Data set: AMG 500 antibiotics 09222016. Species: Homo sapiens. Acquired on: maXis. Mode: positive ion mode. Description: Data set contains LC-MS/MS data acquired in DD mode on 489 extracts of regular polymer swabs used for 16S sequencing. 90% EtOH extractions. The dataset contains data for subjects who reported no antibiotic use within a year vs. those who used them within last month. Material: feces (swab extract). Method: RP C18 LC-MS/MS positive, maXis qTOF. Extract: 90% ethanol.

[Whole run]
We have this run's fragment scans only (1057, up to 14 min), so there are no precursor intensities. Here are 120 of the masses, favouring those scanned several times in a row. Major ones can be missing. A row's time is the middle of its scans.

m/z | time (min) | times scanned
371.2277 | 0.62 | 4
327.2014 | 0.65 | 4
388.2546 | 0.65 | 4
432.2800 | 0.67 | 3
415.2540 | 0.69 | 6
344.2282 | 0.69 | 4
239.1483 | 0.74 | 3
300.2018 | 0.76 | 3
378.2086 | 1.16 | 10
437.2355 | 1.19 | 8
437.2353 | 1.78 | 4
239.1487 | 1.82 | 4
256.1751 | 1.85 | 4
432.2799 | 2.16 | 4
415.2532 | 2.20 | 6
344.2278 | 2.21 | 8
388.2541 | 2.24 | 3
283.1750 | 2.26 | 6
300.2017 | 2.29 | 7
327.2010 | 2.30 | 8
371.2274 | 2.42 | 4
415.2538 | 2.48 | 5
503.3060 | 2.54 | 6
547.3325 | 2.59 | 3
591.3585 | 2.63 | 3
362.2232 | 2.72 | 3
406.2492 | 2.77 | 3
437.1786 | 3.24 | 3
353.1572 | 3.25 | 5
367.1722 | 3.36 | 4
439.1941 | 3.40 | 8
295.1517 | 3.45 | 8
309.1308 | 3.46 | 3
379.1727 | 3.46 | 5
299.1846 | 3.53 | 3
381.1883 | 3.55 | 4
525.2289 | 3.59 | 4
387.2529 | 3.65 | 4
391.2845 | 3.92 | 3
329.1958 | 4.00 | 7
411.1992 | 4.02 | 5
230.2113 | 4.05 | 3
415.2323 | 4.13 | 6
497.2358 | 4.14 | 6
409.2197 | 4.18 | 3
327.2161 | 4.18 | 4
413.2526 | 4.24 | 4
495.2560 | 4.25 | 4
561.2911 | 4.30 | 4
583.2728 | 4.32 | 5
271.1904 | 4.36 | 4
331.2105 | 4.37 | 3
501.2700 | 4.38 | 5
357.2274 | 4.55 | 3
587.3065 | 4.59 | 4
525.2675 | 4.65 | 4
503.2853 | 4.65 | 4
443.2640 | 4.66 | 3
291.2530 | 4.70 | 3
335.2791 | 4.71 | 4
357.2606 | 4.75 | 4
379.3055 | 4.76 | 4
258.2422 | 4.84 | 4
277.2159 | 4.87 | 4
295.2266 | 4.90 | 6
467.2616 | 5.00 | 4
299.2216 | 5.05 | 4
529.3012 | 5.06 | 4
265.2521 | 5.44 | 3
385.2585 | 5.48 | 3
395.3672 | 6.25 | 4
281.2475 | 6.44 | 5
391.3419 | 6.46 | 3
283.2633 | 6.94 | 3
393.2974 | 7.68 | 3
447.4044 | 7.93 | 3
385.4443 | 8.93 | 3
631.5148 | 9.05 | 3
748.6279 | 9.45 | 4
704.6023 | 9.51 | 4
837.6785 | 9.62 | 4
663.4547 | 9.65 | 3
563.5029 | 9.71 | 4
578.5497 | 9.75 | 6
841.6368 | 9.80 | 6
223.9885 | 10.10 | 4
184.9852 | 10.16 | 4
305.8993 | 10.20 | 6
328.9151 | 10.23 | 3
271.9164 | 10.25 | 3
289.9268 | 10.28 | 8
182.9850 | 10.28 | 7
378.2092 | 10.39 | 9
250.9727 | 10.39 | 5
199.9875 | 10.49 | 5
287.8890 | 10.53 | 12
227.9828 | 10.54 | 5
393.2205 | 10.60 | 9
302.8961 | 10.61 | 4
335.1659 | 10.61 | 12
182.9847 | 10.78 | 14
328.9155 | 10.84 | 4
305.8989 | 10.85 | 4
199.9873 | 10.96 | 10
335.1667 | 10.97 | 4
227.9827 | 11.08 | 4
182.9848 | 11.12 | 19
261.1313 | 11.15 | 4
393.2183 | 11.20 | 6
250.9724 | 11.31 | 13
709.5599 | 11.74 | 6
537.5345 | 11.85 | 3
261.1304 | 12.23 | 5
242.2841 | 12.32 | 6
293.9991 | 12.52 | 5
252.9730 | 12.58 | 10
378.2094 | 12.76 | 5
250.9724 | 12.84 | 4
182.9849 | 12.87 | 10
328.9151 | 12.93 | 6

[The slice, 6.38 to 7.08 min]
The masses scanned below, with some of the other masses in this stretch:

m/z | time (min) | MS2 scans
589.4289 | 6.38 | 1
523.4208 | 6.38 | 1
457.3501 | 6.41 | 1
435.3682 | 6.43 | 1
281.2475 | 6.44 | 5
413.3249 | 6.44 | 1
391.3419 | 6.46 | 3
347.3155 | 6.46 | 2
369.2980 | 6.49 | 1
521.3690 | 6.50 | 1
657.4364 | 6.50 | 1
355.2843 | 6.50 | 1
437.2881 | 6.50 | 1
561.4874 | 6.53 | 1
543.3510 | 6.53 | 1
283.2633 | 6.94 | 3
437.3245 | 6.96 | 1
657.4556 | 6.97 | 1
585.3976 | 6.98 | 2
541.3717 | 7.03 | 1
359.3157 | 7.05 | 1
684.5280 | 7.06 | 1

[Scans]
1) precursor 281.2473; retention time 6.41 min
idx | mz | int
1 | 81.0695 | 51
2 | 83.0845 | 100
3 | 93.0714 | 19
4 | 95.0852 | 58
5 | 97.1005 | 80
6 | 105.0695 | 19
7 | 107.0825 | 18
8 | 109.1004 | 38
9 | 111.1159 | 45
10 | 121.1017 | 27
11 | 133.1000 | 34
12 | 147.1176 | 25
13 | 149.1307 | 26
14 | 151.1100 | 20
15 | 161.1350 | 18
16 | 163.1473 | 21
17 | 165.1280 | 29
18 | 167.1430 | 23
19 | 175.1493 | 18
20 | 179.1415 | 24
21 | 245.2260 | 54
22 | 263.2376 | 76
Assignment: Likely formula C18H32O2 ([M+H]+, ion C18H33O2+). Class: Fatty Acyls.

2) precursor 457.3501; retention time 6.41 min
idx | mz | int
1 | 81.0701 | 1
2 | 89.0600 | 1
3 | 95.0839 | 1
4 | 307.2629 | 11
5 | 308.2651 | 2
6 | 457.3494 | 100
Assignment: Ion formula C24H50NaO6+; adduct and structure open. Another ion of the same compound would help confirm this.

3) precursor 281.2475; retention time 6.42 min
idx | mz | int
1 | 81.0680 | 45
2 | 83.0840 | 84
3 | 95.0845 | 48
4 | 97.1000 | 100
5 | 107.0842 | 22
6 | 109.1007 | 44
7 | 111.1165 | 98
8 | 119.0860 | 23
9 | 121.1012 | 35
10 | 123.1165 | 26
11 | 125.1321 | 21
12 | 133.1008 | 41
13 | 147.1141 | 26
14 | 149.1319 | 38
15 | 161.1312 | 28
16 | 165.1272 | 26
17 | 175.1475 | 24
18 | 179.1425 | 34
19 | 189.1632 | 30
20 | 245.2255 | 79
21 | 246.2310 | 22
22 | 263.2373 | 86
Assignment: Fragments: 263.2373 C18H31O+, 111.1165 C8H15+, 97.1000 C7H13+. Likely formula C18H32O2 ([M+H]+, ion C18H33O2+). Class: Fatty Acyls.

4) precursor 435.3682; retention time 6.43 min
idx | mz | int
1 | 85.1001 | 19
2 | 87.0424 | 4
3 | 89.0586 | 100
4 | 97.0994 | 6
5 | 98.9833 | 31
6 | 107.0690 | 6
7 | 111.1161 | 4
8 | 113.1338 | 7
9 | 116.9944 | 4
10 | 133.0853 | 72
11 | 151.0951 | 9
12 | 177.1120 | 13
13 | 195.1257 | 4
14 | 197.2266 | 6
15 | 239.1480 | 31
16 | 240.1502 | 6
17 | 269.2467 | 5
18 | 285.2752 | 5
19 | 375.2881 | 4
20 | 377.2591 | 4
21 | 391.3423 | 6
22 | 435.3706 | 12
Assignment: Peaks explained: 239.1480 C10H23O6+, 85.1001 C6H13+. Likely formula C24H50O6 ([M+H]+, ion C24H51O6+). Class: Organooxygen compounds.
Structure candidates for C24H50O6 [M+H]+, most likely first:
CCCCCCCCCCCCCCOCCOCCOCCOCCOCCO 0.47
none of these 0.53

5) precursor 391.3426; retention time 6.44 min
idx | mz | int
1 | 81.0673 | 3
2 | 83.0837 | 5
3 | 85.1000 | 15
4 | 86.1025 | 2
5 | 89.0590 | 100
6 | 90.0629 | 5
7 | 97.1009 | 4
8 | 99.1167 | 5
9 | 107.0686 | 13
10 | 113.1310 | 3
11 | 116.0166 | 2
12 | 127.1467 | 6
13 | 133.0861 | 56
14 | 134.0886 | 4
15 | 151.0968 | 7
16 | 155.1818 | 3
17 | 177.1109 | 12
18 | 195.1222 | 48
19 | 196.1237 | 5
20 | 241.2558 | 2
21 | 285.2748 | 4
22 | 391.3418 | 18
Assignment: Assigned ions: 195.1222 C8H19O5+, 127.1467 C9H19+, 99.1167 C7H15+, 85.1000 C6H13+. Likely 2-[2-[2-(2-tetradecoxyethoxy)ethoxy]ethoxy]ethanol, CCCCCCCCCCCCCCOCCOCCOCCOCCO or a close isomer (C22H46O5, [M+H]+). Class: Organooxygen compounds.

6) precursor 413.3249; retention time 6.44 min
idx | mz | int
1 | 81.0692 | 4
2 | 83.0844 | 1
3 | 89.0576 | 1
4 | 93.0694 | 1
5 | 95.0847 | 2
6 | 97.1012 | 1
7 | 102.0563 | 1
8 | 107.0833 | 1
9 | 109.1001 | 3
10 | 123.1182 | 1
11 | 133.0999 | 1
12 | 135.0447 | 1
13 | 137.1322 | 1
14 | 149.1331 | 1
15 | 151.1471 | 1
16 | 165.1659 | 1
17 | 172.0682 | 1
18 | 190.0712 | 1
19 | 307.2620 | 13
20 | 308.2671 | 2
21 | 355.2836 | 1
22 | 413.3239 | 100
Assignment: Elutes with scan 5, and together they fit one molecule, C22H46O5, as [M+H]+ there and [M+Na]+ here. Tentatively 2-[2-[2-(2-tetradecoxyethoxy)ethoxy]ethoxy]ethanol, CCCCCCCCCCCCCCOCCOCCOCCOCCO or a related isomer (C22H46O5, [M+Na]+). Class: Organooxygen compounds. Another ion of the same compound would help confirm this.

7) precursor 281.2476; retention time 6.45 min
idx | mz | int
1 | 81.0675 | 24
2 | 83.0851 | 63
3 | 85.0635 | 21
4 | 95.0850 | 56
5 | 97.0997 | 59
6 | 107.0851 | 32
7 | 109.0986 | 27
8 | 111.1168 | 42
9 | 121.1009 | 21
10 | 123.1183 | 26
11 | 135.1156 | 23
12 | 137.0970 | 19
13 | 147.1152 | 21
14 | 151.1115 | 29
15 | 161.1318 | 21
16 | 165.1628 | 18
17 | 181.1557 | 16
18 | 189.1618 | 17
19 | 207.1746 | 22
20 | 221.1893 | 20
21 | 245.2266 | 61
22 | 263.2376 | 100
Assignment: Peaks explained: 245.2266 C18H29+, 83.0851 C6H11+. Likely formula C18H32O2 ([M+H]+, ion C18H33O2+). Class: Fatty Acyls.

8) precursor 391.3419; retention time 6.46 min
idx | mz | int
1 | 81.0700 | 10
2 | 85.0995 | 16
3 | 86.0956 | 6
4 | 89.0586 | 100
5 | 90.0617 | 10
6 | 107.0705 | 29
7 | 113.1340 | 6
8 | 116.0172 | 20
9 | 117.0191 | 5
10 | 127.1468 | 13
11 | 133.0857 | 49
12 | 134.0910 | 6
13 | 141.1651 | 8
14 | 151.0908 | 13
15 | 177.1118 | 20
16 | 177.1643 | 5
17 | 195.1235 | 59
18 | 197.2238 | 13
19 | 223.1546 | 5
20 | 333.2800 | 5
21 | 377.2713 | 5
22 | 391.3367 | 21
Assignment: Tentatively 2-[2-[2-(2-tetradecoxyethoxy)ethoxy]ethoxy]ethanol, CCCCCCCCCCCCCCOCCOCCOCCOCCO or a related isomer (C22H46O5, [M+H]+). Class: Organooxygen compounds. This scan alone may not settle the call.

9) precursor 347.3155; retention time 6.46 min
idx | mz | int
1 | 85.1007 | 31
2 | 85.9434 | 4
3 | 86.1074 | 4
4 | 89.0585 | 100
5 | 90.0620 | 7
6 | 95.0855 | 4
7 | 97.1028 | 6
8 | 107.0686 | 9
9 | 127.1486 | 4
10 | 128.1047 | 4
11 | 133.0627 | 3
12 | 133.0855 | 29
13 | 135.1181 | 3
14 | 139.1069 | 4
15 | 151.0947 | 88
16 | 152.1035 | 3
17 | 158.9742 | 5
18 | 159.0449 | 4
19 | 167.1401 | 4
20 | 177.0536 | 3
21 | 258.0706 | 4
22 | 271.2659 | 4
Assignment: Assigned product ions: 151.0947 C6H15O4+, 85.1007 C6H13+. Tentatively 2-[2-(2-tetradecoxyethoxy)ethoxy]ethanol, CCCCCCCCCCCCCCOCCOCCOCCO or a related isomer (C20H42O4, [M+H]+). Class: Organooxygen compounds.

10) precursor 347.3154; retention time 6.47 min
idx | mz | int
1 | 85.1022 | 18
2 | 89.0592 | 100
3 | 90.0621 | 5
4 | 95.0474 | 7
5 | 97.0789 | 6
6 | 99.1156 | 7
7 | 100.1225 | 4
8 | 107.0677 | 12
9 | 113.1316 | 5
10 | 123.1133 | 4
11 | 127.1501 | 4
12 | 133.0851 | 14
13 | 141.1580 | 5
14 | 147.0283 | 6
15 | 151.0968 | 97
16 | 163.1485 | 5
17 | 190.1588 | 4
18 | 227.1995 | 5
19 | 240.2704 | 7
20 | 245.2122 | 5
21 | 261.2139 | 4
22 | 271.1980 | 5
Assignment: Ion formula C20H43O4+; adduct and structure open. This scan alone may not settle the call.

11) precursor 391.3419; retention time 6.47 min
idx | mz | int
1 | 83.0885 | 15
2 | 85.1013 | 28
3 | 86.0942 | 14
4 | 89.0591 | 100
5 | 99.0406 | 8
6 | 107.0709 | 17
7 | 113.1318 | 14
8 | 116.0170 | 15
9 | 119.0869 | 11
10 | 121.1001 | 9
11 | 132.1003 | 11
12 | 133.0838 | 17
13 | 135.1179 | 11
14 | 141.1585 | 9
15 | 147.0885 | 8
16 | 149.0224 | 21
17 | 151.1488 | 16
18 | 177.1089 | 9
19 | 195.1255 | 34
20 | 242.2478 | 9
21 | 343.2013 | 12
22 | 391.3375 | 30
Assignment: Best ion formula, uncertain: C22H47O5+.

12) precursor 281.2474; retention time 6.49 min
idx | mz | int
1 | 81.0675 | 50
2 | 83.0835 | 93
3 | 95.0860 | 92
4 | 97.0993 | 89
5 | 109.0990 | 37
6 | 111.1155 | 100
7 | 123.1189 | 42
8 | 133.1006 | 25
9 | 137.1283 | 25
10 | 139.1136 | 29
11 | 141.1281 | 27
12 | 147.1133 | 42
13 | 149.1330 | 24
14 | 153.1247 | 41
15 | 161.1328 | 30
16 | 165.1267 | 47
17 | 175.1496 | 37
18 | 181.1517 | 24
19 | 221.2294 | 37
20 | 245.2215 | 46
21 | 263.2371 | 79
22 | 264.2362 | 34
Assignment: Ion formula C18H33O2+; adduct and structure open. This scan alone may not settle the call. Some main peaks are unassigned, so the spectrum may be mixed.

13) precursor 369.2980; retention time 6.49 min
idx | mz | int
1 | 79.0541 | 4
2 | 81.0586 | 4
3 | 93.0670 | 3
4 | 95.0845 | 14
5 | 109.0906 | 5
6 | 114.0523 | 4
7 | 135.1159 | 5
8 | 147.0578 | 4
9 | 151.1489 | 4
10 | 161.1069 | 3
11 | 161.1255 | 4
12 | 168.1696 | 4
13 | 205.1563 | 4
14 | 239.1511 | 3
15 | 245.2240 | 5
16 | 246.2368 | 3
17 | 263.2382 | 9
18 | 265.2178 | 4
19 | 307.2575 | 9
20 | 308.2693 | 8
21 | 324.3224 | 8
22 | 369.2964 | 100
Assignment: Comes out with scan 9, and together they fit one molecule, C20H42O4, as [M+H]+ there and [M+Na]+ here. That would make the ion C20H42NaO4+.

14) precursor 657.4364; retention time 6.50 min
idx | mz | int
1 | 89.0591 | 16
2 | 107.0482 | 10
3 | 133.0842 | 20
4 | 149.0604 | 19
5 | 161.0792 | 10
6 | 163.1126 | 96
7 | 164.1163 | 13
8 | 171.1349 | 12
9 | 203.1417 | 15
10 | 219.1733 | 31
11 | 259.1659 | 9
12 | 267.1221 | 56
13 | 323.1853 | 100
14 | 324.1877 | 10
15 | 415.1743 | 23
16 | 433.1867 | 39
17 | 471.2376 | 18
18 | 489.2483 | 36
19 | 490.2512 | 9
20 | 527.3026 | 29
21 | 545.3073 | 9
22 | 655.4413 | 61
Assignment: Tentatively CC(C)(C)c1cc(CCC(=O)OCC(CO)(CO)COC(=O)CCc2cc(C(C)(C)C)c(O)c(C(C)(C)C)c2)cc(C(C)(C)C)c1O or a related isomer (C39H60O8, [M+H]+). Class: Benzene and substituted derivatives.
Structure candidates for C39H60O8 [M+H]+, most likely first:
CC(C)(C)c1cc(CCC(=O)OCC(CO)(CO)COC(=O)CCc2cc(C(C)(C)C)c(O)c(C(C)(C)C)c2)cc(C(C)(C)C)c1O 0.45
CC(C)(C)c1cc(CCC(=O)OCC(C)(COC(=O)CCc2cc(C(C)(C)C)c(O)c(C(C)(C)C)c2)C(O)O)cc(C(C)(C)C)c1O 0.04
none of these 0.51

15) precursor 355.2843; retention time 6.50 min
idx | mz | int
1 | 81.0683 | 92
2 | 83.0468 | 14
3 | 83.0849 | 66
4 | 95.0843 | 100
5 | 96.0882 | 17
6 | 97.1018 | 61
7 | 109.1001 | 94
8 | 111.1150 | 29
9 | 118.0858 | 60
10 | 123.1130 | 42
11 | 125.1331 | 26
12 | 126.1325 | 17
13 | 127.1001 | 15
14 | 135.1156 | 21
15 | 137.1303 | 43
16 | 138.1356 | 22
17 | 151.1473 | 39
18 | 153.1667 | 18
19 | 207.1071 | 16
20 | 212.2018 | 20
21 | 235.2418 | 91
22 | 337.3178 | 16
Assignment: Ion formula C21H39O4+; adduct and structure open. This scan alone may not settle the call.

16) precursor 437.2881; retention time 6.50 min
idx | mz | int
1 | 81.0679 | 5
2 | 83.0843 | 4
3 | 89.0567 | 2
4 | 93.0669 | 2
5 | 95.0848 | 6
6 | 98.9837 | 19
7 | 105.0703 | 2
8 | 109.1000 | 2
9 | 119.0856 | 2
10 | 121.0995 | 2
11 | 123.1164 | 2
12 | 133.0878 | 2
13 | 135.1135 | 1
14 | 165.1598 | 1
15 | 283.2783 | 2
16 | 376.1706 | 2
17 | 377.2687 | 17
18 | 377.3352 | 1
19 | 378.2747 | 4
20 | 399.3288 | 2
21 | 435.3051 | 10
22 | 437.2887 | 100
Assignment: Small ions: 123.1164 C9H15+, 109.1000 C8H13+, 105.0703 C8H9+, 95.0848 C7H11+, 83.0843 C6H11+.

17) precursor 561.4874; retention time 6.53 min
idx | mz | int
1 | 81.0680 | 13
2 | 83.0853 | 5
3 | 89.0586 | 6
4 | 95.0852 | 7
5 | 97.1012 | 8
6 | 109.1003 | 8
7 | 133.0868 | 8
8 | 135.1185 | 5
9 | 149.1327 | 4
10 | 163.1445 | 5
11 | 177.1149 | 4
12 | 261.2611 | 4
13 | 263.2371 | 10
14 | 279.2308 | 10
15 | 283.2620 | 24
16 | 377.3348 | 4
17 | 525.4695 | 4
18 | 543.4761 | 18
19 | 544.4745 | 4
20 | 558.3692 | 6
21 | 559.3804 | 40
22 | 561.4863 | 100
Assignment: Best ion formula, uncertain: C36H65O4+.

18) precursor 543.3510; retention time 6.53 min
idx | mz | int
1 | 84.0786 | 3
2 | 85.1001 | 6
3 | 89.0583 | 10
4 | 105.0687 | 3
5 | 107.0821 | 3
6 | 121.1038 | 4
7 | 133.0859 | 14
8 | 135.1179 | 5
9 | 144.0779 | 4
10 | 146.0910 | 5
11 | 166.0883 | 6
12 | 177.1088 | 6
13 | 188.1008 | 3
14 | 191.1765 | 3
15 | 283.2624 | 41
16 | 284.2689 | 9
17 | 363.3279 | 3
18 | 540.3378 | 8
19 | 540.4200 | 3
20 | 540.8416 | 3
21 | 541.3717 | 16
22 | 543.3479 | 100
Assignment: Small ions: 146.0910 C5H12N3O2+, 133.0859 C6H13O3+, 105.0687 C8H9+, 89.0583 C4H9O2+, 85.1001 C6H13+. Often a marker: 133.0859 (polyethylene glycol unit), 89.0583 (polyethylene glycol unit); isomers are possible.

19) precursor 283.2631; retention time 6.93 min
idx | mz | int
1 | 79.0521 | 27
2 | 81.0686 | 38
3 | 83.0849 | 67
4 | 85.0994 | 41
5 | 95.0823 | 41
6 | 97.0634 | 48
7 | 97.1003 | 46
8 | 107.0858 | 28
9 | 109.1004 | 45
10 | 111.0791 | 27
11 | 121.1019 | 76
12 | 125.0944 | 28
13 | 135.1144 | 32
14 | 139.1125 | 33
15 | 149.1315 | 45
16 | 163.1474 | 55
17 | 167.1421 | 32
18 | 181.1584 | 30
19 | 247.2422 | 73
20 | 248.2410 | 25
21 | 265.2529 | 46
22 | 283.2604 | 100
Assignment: Ion formula C18H35O2+; adduct and structure open.

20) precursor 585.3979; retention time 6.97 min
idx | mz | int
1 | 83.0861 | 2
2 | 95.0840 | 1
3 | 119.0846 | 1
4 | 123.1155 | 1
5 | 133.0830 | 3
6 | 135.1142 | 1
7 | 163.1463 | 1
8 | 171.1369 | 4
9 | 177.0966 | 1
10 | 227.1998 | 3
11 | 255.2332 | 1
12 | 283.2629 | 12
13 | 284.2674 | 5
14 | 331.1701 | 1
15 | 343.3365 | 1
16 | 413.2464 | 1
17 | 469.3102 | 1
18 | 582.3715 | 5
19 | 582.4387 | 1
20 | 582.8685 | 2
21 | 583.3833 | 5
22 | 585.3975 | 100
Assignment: Tentatively CCCCCCCCCCCCCCCCCC(=O)OCCOCCOCCOCCOCCOCC(=O)O or a related isomer (C30H58O9, [M+Na]+). This scan alone may not settle the call.

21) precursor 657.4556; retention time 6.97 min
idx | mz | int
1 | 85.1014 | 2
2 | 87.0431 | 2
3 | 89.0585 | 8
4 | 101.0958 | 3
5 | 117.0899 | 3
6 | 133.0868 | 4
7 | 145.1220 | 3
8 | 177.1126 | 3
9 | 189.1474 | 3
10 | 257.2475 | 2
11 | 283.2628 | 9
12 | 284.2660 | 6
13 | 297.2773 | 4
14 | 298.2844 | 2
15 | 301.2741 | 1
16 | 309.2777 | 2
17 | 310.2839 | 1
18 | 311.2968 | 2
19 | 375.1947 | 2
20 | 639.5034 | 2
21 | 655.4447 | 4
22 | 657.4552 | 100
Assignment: Tentatively CCCCCCCCCCCCCCCCCC(=O)OCCOCCOCCOCCOCCOCCOCCOC(C)=O or a related isomer (C34H66O10, [M+Na]+). This scan alone may not settle the call.

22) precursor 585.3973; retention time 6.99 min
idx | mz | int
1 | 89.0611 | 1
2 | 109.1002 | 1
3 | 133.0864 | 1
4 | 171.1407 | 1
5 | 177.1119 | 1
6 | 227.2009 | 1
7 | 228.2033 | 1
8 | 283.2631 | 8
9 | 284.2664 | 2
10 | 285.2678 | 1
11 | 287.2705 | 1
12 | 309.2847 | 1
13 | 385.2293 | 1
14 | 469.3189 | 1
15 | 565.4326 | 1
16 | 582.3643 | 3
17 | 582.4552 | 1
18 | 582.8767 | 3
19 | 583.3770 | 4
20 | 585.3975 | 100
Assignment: Ion formula C30H58NaO9+; adduct and structure open. This scan alone may not settle the call.

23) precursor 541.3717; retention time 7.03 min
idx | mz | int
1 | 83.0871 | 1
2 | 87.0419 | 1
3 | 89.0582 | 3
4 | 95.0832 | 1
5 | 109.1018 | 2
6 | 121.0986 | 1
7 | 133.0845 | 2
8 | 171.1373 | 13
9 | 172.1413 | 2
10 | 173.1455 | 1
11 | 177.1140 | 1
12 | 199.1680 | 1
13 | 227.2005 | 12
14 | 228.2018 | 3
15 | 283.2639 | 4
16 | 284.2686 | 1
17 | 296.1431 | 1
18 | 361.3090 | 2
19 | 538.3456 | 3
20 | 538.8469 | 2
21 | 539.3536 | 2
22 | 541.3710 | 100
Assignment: Tentatively CCCCCCCCCCCCCCCCCC(=O)OCCOCCOCCOCCOCC(=O)O or a related isomer (C28H54O8, [M+Na]+). This scan alone may not settle the call.

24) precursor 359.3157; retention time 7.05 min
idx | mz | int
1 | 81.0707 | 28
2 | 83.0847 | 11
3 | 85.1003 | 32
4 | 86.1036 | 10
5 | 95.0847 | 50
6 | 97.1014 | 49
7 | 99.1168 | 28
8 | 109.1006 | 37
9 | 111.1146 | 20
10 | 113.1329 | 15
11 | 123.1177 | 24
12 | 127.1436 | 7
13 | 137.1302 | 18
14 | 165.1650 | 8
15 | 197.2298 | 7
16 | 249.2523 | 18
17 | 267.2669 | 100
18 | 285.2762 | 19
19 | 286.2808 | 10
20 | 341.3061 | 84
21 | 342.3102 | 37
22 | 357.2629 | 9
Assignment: Probably MG 18:0, C21H42O4, as [M+H]+.

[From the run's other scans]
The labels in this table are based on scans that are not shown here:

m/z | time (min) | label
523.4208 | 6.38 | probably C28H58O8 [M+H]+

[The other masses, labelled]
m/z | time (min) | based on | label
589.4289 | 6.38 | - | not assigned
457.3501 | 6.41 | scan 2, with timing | probably [M+Na]+ of the molecule that gives 435.3682 (C24H50O6)
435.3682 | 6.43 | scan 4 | probably C24H50O6 [M+H]+
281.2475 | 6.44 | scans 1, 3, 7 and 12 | probably C18H32O2 [M+H]+
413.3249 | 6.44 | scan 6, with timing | probably [M+Na]+ of the molecule that gives 391.3419 (C22H46O5), usually a lab contaminant
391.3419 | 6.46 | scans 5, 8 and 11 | likely 2-[2-[2-(2-tetradecoxyethoxy)ethoxy]ethoxy]ethanol or an isomer, C22H46O5 [M+H]+, usually a lab contaminant
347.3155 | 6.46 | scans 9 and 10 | tentatively 2-[2-(2-tetradecoxyethoxy)ethoxy]ethanol or an isomer, C20H42O4 [M+H]+, usually a lab contaminant
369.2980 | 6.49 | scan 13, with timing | probably [M+Na]+ of the molecule that gives 347.3155 (tentatively 2-[2-(2-tetradecoxyethoxy)ethoxy]ethanol or an isomer), usually a lab contaminant
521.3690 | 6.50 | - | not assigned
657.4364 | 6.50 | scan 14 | tentatively CC(C)(C)c1cc(CCC(=O)OCC(CO)(CO)COC(=O)CCc2cc(C(C)(C)C)c(O)c(C(C)(C)C)c2)cc(C(C)(C)C)c1O or an isomer, C39H60O8 [M+H]+, usually a lab contaminant
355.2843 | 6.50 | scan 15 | probably C21H39O4+
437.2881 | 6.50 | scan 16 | not assigned
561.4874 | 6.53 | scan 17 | tentatively C36H65O4+
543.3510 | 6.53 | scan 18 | not assigned
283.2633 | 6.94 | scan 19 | C18H35O2+
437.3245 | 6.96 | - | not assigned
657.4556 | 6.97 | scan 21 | tentatively CCCCCCCCCCCCCCCCCC(=O)OCCOCCOCCOCCOCCOCCOCCOC(C)=O or an isomer, C34H66O10 [M+Na]+, usually a lab contaminant
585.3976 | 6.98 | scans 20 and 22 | tentatively CCCCCCCCCCCCCCCCCC(=O)OCCOCCOCCOCCOCCOCC(=O)O or an isomer, C30H58O9 [M+Na]+, usually a lab contaminant
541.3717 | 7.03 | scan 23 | tentatively CCCCCCCCCCCCCCCCCC(=O)OCCOCCOCCOCCOCC(=O)O or an isomer, C28H54O8 [M+Na]+, usually a lab contaminant
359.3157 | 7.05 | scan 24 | likely MG 18:0, C21H42O4 [M+H]+
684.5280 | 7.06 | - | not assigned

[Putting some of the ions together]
- At 6.43 min, 2 masses probably come from one molecule, C24H50O6: 435.3682 [M+H]+ and 457.3501 [M+Na]+.
- At 6.46 min, 2 masses probably come from one molecule, likely 2-[2-[2-(2-tetradecoxyethoxy)ethoxy]ethoxy]ethanol or an isomer (C22H46O5), usually a lab contaminant: 391.3419 [M+H]+ and 413.3249 [M+Na]+.
- At 6.46 min, 2 masses probably come from one molecule, tentatively 2-[2-(2-tetradecoxyethoxy)ethoxy]ethanol or an isomer (C20H42O4), usually a lab contaminant: 347.3155 [M+H]+ and 369.2980 [M+Na]+.